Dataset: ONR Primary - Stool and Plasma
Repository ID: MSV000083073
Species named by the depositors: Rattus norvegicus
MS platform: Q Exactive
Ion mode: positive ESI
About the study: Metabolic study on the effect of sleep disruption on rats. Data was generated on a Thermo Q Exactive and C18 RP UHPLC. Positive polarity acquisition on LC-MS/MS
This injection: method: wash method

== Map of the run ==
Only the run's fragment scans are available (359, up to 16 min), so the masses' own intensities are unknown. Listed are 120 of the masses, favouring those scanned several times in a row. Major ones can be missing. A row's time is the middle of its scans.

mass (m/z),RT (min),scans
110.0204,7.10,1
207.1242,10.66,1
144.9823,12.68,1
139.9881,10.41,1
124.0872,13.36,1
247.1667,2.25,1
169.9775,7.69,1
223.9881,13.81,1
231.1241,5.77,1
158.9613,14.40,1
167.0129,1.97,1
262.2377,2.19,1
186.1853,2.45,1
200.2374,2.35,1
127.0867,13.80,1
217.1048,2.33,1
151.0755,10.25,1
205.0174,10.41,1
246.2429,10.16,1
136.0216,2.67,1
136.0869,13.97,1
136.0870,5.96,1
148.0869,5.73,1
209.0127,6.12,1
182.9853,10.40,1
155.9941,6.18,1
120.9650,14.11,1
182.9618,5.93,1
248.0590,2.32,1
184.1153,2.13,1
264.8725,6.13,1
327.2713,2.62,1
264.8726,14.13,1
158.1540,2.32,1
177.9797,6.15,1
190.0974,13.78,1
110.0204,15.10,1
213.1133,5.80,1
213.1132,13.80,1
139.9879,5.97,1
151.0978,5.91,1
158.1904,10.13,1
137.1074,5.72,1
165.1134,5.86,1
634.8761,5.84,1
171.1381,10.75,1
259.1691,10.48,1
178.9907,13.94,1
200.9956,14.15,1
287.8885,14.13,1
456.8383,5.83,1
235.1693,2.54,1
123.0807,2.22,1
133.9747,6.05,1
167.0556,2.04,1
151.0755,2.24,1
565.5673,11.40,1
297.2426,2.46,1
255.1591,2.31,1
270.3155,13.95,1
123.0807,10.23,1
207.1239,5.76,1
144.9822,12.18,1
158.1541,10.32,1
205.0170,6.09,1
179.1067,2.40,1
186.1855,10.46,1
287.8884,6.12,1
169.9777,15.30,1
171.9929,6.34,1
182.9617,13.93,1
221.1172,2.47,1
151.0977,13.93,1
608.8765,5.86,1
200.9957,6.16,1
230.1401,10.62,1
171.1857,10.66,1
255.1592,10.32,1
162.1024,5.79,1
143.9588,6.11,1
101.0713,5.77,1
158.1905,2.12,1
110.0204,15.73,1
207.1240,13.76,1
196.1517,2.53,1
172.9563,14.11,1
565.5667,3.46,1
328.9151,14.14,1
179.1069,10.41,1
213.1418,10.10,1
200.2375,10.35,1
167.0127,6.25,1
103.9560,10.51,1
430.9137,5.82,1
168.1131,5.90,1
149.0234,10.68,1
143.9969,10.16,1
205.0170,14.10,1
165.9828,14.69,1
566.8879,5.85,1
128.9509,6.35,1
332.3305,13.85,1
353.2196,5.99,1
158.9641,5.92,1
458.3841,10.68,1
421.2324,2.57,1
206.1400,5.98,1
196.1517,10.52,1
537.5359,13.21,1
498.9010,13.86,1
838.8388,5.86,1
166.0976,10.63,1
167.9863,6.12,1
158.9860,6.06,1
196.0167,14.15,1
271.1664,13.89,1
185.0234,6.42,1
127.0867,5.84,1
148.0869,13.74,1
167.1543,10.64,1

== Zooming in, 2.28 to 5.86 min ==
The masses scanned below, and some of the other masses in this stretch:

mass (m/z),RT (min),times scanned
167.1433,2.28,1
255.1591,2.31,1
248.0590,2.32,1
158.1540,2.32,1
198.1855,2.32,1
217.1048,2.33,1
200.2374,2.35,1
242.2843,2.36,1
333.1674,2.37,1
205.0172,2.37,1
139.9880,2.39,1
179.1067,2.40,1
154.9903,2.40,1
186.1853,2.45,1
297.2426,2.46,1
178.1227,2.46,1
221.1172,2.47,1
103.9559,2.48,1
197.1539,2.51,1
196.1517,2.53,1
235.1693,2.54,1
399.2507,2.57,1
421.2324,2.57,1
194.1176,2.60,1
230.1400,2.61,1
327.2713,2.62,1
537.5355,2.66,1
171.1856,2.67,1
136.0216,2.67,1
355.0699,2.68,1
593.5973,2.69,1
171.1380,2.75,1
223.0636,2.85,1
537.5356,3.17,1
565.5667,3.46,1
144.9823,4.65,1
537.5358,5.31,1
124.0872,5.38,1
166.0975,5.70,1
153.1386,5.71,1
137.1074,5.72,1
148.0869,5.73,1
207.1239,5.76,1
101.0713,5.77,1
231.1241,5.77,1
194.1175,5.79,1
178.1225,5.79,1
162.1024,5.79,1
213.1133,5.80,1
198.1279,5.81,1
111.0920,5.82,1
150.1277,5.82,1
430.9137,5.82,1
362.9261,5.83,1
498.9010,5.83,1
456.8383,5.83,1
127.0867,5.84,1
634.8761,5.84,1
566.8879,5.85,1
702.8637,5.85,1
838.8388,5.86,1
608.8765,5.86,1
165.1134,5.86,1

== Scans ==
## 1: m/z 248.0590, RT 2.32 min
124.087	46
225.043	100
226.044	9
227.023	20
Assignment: Likely siloxane background ion.

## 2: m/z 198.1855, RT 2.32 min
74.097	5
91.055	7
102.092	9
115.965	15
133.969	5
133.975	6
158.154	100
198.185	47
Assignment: Tentative composition C12H24NO+.
Peaks:
- m/z 74.097 C4H12N+
- m/z 91.055 C7H7+
- m/z 102.092 C5H12NO+ (C7H12 lost)
- m/z 158.154 C9H20NO+ (C3H4 lost)
- m/z 198.185 C12H24NO+ (precursor)

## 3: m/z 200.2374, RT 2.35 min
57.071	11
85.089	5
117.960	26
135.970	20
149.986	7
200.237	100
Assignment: Tentative composition C13H30N+.

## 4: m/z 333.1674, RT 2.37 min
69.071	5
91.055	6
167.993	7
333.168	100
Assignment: Tentative composition C17H26NaO5+.
Peaks:
- m/z 69.071 C5H9+
- m/z 91.055 C7H7+
- m/z 333.168 C17H26NaO5+ (precursor)

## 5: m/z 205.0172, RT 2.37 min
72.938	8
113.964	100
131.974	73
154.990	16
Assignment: Likely inorganic or metal-containing ion.

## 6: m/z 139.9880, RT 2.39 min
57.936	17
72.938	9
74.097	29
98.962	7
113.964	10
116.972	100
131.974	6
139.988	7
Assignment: Likely inorganic or metal-containing ion.

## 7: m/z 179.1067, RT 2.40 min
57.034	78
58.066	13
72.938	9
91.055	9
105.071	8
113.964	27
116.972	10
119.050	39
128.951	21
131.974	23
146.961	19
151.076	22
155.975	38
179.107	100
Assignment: Likely formula C11H14O2 ([M+H]+, ion C11H15O2+).

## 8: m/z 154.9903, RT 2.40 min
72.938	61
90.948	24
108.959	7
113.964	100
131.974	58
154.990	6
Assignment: Likely inorganic or metal-containing ion.

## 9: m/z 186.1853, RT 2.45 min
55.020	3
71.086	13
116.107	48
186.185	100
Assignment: Likely formula C11H23NO ([M+H]+, ion C11H24NO+).
Peaks:
- m/z 71.086 C5H11+
- m/z 116.107 C6H14NO+ (C5H10 lost)
- m/z 186.185 C11H24NO+ (precursor)
Chance of each structure for C11H23NO [M+H]+:
- 8% 2,2-dimethyl-N-pentan-2-ylbutanamide, CCCC(C)NC(=O)C(C)(C)CC
- 5% 2,2-dimethyl-N-(2-methylbutan-2-yl)butanamide, CCC(C)(C)NC(=O)C(C)(C)CC
- 5% N,N-dipentylformamide, CCCCCN(C=O)CCCCC
- 82% none of these

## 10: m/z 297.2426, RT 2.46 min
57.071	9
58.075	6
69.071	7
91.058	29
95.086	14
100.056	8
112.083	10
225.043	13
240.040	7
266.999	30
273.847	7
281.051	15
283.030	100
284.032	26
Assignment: Composition C18H33O3+; not identified further. A better scan would help confirm this. Some main peaks are unassigned, so the spectrum may be mixed.

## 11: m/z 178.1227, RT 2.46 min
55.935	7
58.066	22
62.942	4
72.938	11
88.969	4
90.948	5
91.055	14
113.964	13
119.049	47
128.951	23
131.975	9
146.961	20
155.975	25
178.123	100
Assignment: Composition C11H16NO+; not identified further.

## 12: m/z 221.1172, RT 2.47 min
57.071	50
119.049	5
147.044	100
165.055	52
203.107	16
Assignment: Tentatively 3-(3-tert-butyl-4-hydroxyphenyl)prop-2-enoic acid, CC(C)(C)c1cc(C=CC(=O)O)ccc1O or a related isomer (C13H16O3, [M+H]+). Class: Cinnamic acids and derivatives.
Peaks:
- m/z 57.071 C4H9+
- m/z 119.049 C8H7O+
- m/z 147.044 C9H7O2+ (C4H10O lost)
- m/z 165.055 C9H9O3+ (C4H8 lost)
- m/z 203.107 C13H15O2+ (H2O lost)
Chance of each structure for C13H16O3 [M+H]+:
- 32% 3-(3-tert-butyl-4-hydroxyphenyl)prop-2-enoic acid, CC(C)(C)c1cc(C=CC(=O)O)ccc1O
- 6% 3-(4-butoxyphenyl)prop-2-enoic acid, CCCCOc1ccc(C=CC(=O)O)cc1
- 5% 3-(5-tert-butyl-2-hydroxyphenyl)prop-2-enoic acid, CC(C)(C)c1ccc(O)c(C=CC(=O)O)c1
- 4% 3-[4-(2-methylpropoxy)phenyl]prop-2-enoic acid, CC(C)COc1ccc(C=CC(=O)O)cc1
- 53% none of these

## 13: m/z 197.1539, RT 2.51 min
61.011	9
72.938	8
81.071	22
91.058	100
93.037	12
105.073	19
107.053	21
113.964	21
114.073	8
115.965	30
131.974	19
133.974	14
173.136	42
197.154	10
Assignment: Tentative composition C12H21O2+. Some main peaks are unassigned, so the spectrum may be mixed.

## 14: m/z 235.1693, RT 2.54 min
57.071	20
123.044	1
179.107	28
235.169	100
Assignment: Tentatively 3,5-Ditert-butyl-4-hydroxybenzaldehyde, CC(C)(C)c1cc(C=O)cc(C(C)(C)C)c1O or a related isomer (C15H22O2, [M+H]+).
Peaks:
- m/z 57.071 C4H9+
- m/z 123.044 C7H7O2+
- m/z 179.107 C11H15O2+ (C4H8 lost)
- m/z 235.169 C15H23O2+ (precursor)
Chance of each structure for C15H22O2 [M+H]+:
- 44% 3,5-Ditert-butyl-4-hydroxybenzaldehyde, CC(C)(C)c1cc(C=O)cc(C(C)(C)C)c1O
- 6% 3,5-Di-tert-butylsalicylaldehyde, CC(C)(C)c1cc(C=O)c(O)c(C(C)(C)C)c1
- 50% none of these

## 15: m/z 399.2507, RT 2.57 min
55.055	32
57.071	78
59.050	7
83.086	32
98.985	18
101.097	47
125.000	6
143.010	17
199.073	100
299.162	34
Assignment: Tentatively Tri(butoxyethyl)phosphate, CCCCOCCOP(=O)(OCCOCCCC)OCCOCCCC (C18H39O7P, [M+H]+). Class: Organic phosphoric acids and derivatives.
Peaks:
- m/z 55.055 C4H7+
- m/z 57.071 C4H9+
- m/z 59.050 C3H7O+
- m/z 83.086 C6H11+
- m/z 98.985 H4O4P+
- m/z 101.097 C6H13O+
- m/z 125.000 C2H6O4P+
- m/z 143.010 C2H8O5P+
- m/z 199.073 C6H16O5P+
- m/z 299.162 C12H28O6P+
Chance of each structure for C18H39O7P [M+H]+:
- 57% Tri(butoxyethyl)phosphate, CCCCOCCOP(=O)(OCCOCCCC)OCCOCCCC
- 43% none of these

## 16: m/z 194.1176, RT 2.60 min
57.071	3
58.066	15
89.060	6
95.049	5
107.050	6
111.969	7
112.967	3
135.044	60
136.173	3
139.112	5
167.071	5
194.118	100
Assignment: Tentatively (4-carboxyphenyl)methyl-trimethylazanium, C[N+](C)(C)Cc1ccc(C(=O)O)cc1 or a related isomer (C11H16NO2, [M]+).
Peaks:
- m/z 57.071 C4H9+
- m/z 58.066 C3H8N+
- m/z 95.049 C6H7O+ (C5H9NO lost)
- m/z 107.050 C7H7O+ (C4H9NO lost)
- m/z 135.044 C8H7O2+ (C3H9N lost)
- m/z 139.112 C9H15O+ (C2HNO lost)
- m/z 194.118 C11H16NO2+ (precursor)
Chance of each structure for C11H16NO2 [M]+:
- 34% (4-carboxyphenyl)methyl-trimethylazanium, C[N+](C)(C)Cc1ccc(C(=O)O)cc1
- 6% (3-carboxyphenyl)methyl-trimethylazanium, C[N+](C)(C)Cc1cccc(C(=O)O)c1
- 60% none of these

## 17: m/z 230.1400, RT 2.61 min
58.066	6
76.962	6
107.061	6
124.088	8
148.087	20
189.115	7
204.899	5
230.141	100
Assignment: Composition C12H16N5+; not identified further. Class: Diazines. A better scan would help confirm this.
Peaks:
- m/z 58.066 C3H8N+
- m/z 107.061 C6H7N2+
- m/z 124.088 C6H10N3+
- m/z 148.087 C8H10N3+ (C4H6N2 lost)
- m/z 230.141 C12H16N5+ (precursor)

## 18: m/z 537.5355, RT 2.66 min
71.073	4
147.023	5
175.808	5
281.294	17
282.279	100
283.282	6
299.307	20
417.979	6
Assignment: Tentatively N-[2-(hexadecanoylamino)ethyl]hexadecanamide, CCCCCCCCCCCCCCCC(=O)NCCNC(=O)CCCCCCCCCCCCCCC or a related isomer (C34H68N2O2, [M+H]+). Class: Fatty Acyls.
Peaks:
- m/z 282.279 C18H36NO+
- m/z 299.307 C18H39N2O+
Chance of each structure for C34H68N2O2 [M+H]+:
- 39% N-[2-(hexadecanoylamino)ethyl]hexadecanamide, CCCCCCCCCCCCCCCC(=O)NCCNC(=O)CCCCCCCCCCCCCCC
- 61% none of these

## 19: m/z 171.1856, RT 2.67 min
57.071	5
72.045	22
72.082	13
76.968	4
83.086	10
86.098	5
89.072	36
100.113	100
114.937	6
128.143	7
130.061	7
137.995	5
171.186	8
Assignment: Likely formula C10H22N2 ([M+H]+, ion C10H23N2+).
Peaks:
- m/z 57.071 C4H9+
- m/z 72.082 C4H10N+ (C6H13N lost)
- m/z 83.086 C6H11+ (C4H12N2 lost)
- m/z 86.098 C5H12N+ (C5H11N lost)
- m/z 100.113 C6H14N+ (C4H9N lost)
- m/z 128.143 C8H18N+ (C2H5N lost)
- m/z 171.186 C10H23N2+ (precursor)

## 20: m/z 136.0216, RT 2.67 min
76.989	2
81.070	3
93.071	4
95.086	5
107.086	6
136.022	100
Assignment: Tentative composition C7H6NS+. A better scan would help confirm this.

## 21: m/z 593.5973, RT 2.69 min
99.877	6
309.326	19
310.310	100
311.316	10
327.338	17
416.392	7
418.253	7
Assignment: [M+H]+ of C38H76N2O2; probably CCCCCCCCCCCCCCCCCC(=O)NCCNC(=O)CCCCCCCCCCCCCCCCC or a near isomer.
Peaks:
- m/z 309.326 C20H41N2+
- m/z 310.310 C20H40NO+
- m/z 327.338 C20H43N2O+

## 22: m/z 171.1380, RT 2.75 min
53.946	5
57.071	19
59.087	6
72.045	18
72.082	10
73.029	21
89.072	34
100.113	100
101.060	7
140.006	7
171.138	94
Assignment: Tentative composition C10H19O2+.

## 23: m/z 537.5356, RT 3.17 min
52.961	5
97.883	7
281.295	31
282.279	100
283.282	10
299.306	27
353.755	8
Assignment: Tentatively N-[2-(hexadecanoylamino)ethyl]hexadecanamide, CCCCCCCCCCCCCCCC(=O)NCCNC(=O)CCCCCCCCCCCCCCC or a related isomer (C34H68N2O2, [M+H]+). Class: Fatty Acyls.
Peaks:
- m/z 281.295 C18H37N2+
- m/z 282.279 C18H36NO+
- m/z 299.306 C18H39N2O+
Chance of each structure for C34H68N2O2 [M+H]+:
- 39% N-[2-(hexadecanoylamino)ethyl]hexadecanamide, CCCCCCCCCCCCCCCC(=O)NCCNC(=O)CCCCCCCCCCCCCCC
- 61% none of these

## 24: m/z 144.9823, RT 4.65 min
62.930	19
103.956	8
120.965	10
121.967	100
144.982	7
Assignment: Likely inorganic or metal-containing ion.

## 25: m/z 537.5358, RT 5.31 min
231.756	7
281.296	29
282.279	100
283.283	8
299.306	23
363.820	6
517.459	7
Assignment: Tentatively N-[2-(hexadecanoylamino)ethyl]hexadecanamide, CCCCCCCCCCCCCCCC(=O)NCCNC(=O)CCCCCCCCCCCCCCC or a related isomer (C34H68N2O2, [M+H]+). Class: Fatty Acyls.
Peaks:
- m/z 281.296 C18H37N2+
- m/z 282.279 C18H36NO+
- m/z 299.306 C18H39N2O+
Chance of each structure for C34H68N2O2 [M+H]+:
- 39% N-[2-(hexadecanoylamino)ethyl]hexadecanamide, CCCCCCCCCCCCCCCC(=O)NCCNC(=O)CCCCCCCCCCCCCCC
- 61% none of these

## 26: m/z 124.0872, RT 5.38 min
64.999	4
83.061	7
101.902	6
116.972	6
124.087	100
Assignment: Composition C6H10N3+; not identified further. A better scan would help confirm this.

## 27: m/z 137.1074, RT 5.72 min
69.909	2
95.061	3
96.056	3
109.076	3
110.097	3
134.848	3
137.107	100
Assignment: Likely formula C8H12N2 ([M+H]+, ion C8H13N2+).
Peaks:
- m/z 95.061 C5H7N2+ (C3H6 lost)
- m/z 109.076 C6H9N2+ (C2H4 lost)
- m/z 110.097 C7H12N+ (HCN lost)
- m/z 137.107 C8H13N2+ (precursor)
Chance of each structure for C8H12N2 [M+H]+:
- 20% 2-Methyl-3-propylpyrazine, CCCc1nccnc1C
- 8% 2-Methyl-5-propylpyrazine, CCCc1cnc(C)cn1
- 6% N'-[(1E,3Z)-3-methylhexa-1,3,5-trienyl]methanimidamide, C=CC=C(C)C=CN=CN
- 66% none of these

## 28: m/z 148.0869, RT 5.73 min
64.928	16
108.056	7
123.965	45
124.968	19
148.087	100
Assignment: Tentative composition C8H10N3+. A better scan would help confirm this.

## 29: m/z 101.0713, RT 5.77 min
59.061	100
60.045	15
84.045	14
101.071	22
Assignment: Likely formula C4H8N2O ([M+H]+, ion C4H9N2O+). Class: Carboxylic acids and derivatives.
Peaks:
- m/z 59.061 C2H7N2+ (C2H2O lost)
- m/z 60.045 C2H6NO+ (C2H3N lost)
- m/z 84.045 C4H6NO+ (NH3 lost)
- m/z 101.071 C4H9N2O+ (precursor)
Chance of each structure for C4H8N2O [M+H]+:
- 10% N-(1-aminoethylidene)acetamide, CC(=O)N=C(C)N
- 5% N-(methyliminomethyl)acetamide, CN=CNC(C)=O
- 85% none of these

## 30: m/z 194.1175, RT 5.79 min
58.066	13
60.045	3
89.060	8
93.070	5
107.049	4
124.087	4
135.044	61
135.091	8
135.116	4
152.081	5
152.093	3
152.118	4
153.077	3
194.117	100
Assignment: Likely formula C11H15NO2 ([M+H]+, ion C11H16NO2+). A better scan would help confirm this.
Peaks:
- m/z 58.066 C3H8N+
- m/z 60.045 C2H6NO+
- m/z 93.070 C7H9+
- m/z 107.049 C7H7O+ (C4H9NO lost)
- m/z 135.044 C8H7O2+ (C3H9N lost)
- m/z 135.116 C10H15+ (CHNO2 lost)
- m/z 194.117 C11H16NO2+ (precursor)
Chance of each structure for C11H15NO2 [M+H]+:
- 19% Butyl 4-aminobenzoate, CCCCOC(=O)c1ccc(N)cc1
- 3% CNC(C)Cc1cccc(C(=O)O)c1 (in silico)
- 3% CC(N)CCc1ccc2cc1OCO2
- 75% none of these

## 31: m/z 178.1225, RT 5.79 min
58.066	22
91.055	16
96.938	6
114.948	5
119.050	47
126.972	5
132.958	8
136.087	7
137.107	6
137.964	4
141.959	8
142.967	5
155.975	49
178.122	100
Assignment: Likely formula C11H16NO ([M]+, ion C11H16NO+).

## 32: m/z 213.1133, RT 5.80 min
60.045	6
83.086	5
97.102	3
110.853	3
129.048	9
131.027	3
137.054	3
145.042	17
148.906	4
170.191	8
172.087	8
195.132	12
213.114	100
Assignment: Tentative composition C12H13N4+. This ion alone may not settle the call.

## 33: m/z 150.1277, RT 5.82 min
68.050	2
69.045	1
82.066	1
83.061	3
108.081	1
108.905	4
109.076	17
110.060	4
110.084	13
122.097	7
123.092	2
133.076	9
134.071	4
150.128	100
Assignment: Composition C10H16N+; not identified further.

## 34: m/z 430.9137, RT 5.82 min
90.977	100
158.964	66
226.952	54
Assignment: Likely salt cluster ion.

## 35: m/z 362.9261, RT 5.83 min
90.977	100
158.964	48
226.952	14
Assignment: Likely salt cluster ion.

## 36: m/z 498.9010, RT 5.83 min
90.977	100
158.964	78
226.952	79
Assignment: Likely salt cluster ion.

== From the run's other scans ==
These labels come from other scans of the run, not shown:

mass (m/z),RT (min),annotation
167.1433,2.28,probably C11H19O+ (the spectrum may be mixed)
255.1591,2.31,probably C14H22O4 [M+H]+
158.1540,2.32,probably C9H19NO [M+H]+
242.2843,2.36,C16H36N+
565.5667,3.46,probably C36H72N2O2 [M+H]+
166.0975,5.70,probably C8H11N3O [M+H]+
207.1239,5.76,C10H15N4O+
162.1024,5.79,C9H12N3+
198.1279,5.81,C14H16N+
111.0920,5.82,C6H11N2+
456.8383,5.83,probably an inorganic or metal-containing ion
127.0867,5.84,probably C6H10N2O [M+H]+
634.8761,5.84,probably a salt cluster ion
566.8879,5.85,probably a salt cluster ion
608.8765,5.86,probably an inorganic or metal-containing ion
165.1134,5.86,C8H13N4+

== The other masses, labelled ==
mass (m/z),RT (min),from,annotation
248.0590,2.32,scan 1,probably a siloxane background ion
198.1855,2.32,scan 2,tentatively C12H24NO+
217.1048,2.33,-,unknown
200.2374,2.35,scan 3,tentatively C13H30N+
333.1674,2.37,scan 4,tentatively C17H26NaO5+
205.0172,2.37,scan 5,probably an inorganic or metal-containing ion
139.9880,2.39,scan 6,probably an inorganic or metal-containing ion
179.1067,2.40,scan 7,probably C11H14O2 [M+H]+
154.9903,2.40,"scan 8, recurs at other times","probably an inorganic or metal-containing ion (perhaps background, or a peak's tail)"
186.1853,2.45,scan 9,probably C11H23NO [M+H]+
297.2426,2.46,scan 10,probably C18H33O3+ (the spectrum may be mixed)
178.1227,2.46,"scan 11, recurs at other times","probably C11H16NO+ (perhaps background, or a peak's tail)"
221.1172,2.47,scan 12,"tentatively 3-(3-tert-butyl-4-hydroxyphenyl)prop-2-enoic acid or an isomer, C13H16O3 [M+H]+, usually a lab contaminant"
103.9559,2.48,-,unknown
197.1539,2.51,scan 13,tentatively C12H21O2+ (the spectrum may be mixed)
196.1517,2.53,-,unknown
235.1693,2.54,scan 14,"tentatively 3,5-Ditert-butyl-4-hydroxybenzaldehyde or an isomer, C15H22O2 [M+H]+, usually a lab contaminant"
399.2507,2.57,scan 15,"tentatively Tri(butoxyethyl)phosphate, C18H39O7P [M+H]+, usually a lab contaminant"
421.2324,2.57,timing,"probably [M+Na]+ of the molecule that gives 399.2507 (tentatively Tri(butoxyethyl)phosphate), usually a lab contaminant"
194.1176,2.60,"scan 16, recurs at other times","tentatively (4-carboxyphenyl)methyl-trimethylazanium or an isomer, C11H16NO2 [M]+, usually a lab contaminant (perhaps background, or a peak's tail)"
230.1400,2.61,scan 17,probably C12H16N5+
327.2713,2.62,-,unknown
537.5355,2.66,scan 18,"tentatively N-[2-(hexadecanoylamino)ethyl]hexadecanamide or an isomer, C34H68N2O2 [M+H]+, usually a lab contaminant"
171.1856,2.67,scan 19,probably C10H22N2 [M+H]+
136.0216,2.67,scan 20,tentatively C7H6NS+
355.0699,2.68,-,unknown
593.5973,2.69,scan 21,"likely CCCCCCCCCCCCCCCCCC(=O)NCCNC(=O)CCCCCCCCCCCCCCCCC or an isomer, C38H76N2O2 [M+H]+, usually a lab contaminant"
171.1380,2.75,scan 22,tentatively C10H19O2+
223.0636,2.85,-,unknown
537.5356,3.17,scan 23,"tentatively N-[2-(hexadecanoylamino)ethyl]hexadecanamide or an isomer, C34H68N2O2 [M+H]+, usually a lab contaminant"
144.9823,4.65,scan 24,probably an inorganic or metal-containing ion
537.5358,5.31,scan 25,"tentatively N-[2-(hexadecanoylamino)ethyl]hexadecanamide or an isomer, C34H68N2O2 [M+H]+, usually a lab contaminant"
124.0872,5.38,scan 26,probably C6H10N3+
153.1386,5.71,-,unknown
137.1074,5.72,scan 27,probably C8H12N2 [M+H]+
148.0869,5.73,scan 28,tentatively C8H10N3+
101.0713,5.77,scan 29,probably C4H8N2O [M+H]+
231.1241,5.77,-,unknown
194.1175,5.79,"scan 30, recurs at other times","probably C11H15NO2 [M+H]+ (perhaps background, or a peak's tail)"
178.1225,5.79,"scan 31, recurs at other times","probably C11H16NO [M]+ (perhaps background, or a peak's tail)"
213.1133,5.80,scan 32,tentatively C12H13N4+
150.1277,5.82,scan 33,probably C10H16N+
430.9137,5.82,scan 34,probably a salt cluster ion
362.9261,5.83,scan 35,probably a salt cluster ion
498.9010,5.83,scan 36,probably a salt cluster ion
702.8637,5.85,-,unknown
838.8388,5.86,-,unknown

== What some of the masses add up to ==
- At 2.57 min, 2 masses probably come from one molecule, tentatively Tri(butoxyethyl)phosphate (C18H39O7P), usually a lab contaminant: 399.2507 [M+H]+ and 421.2324 [M+Na]+.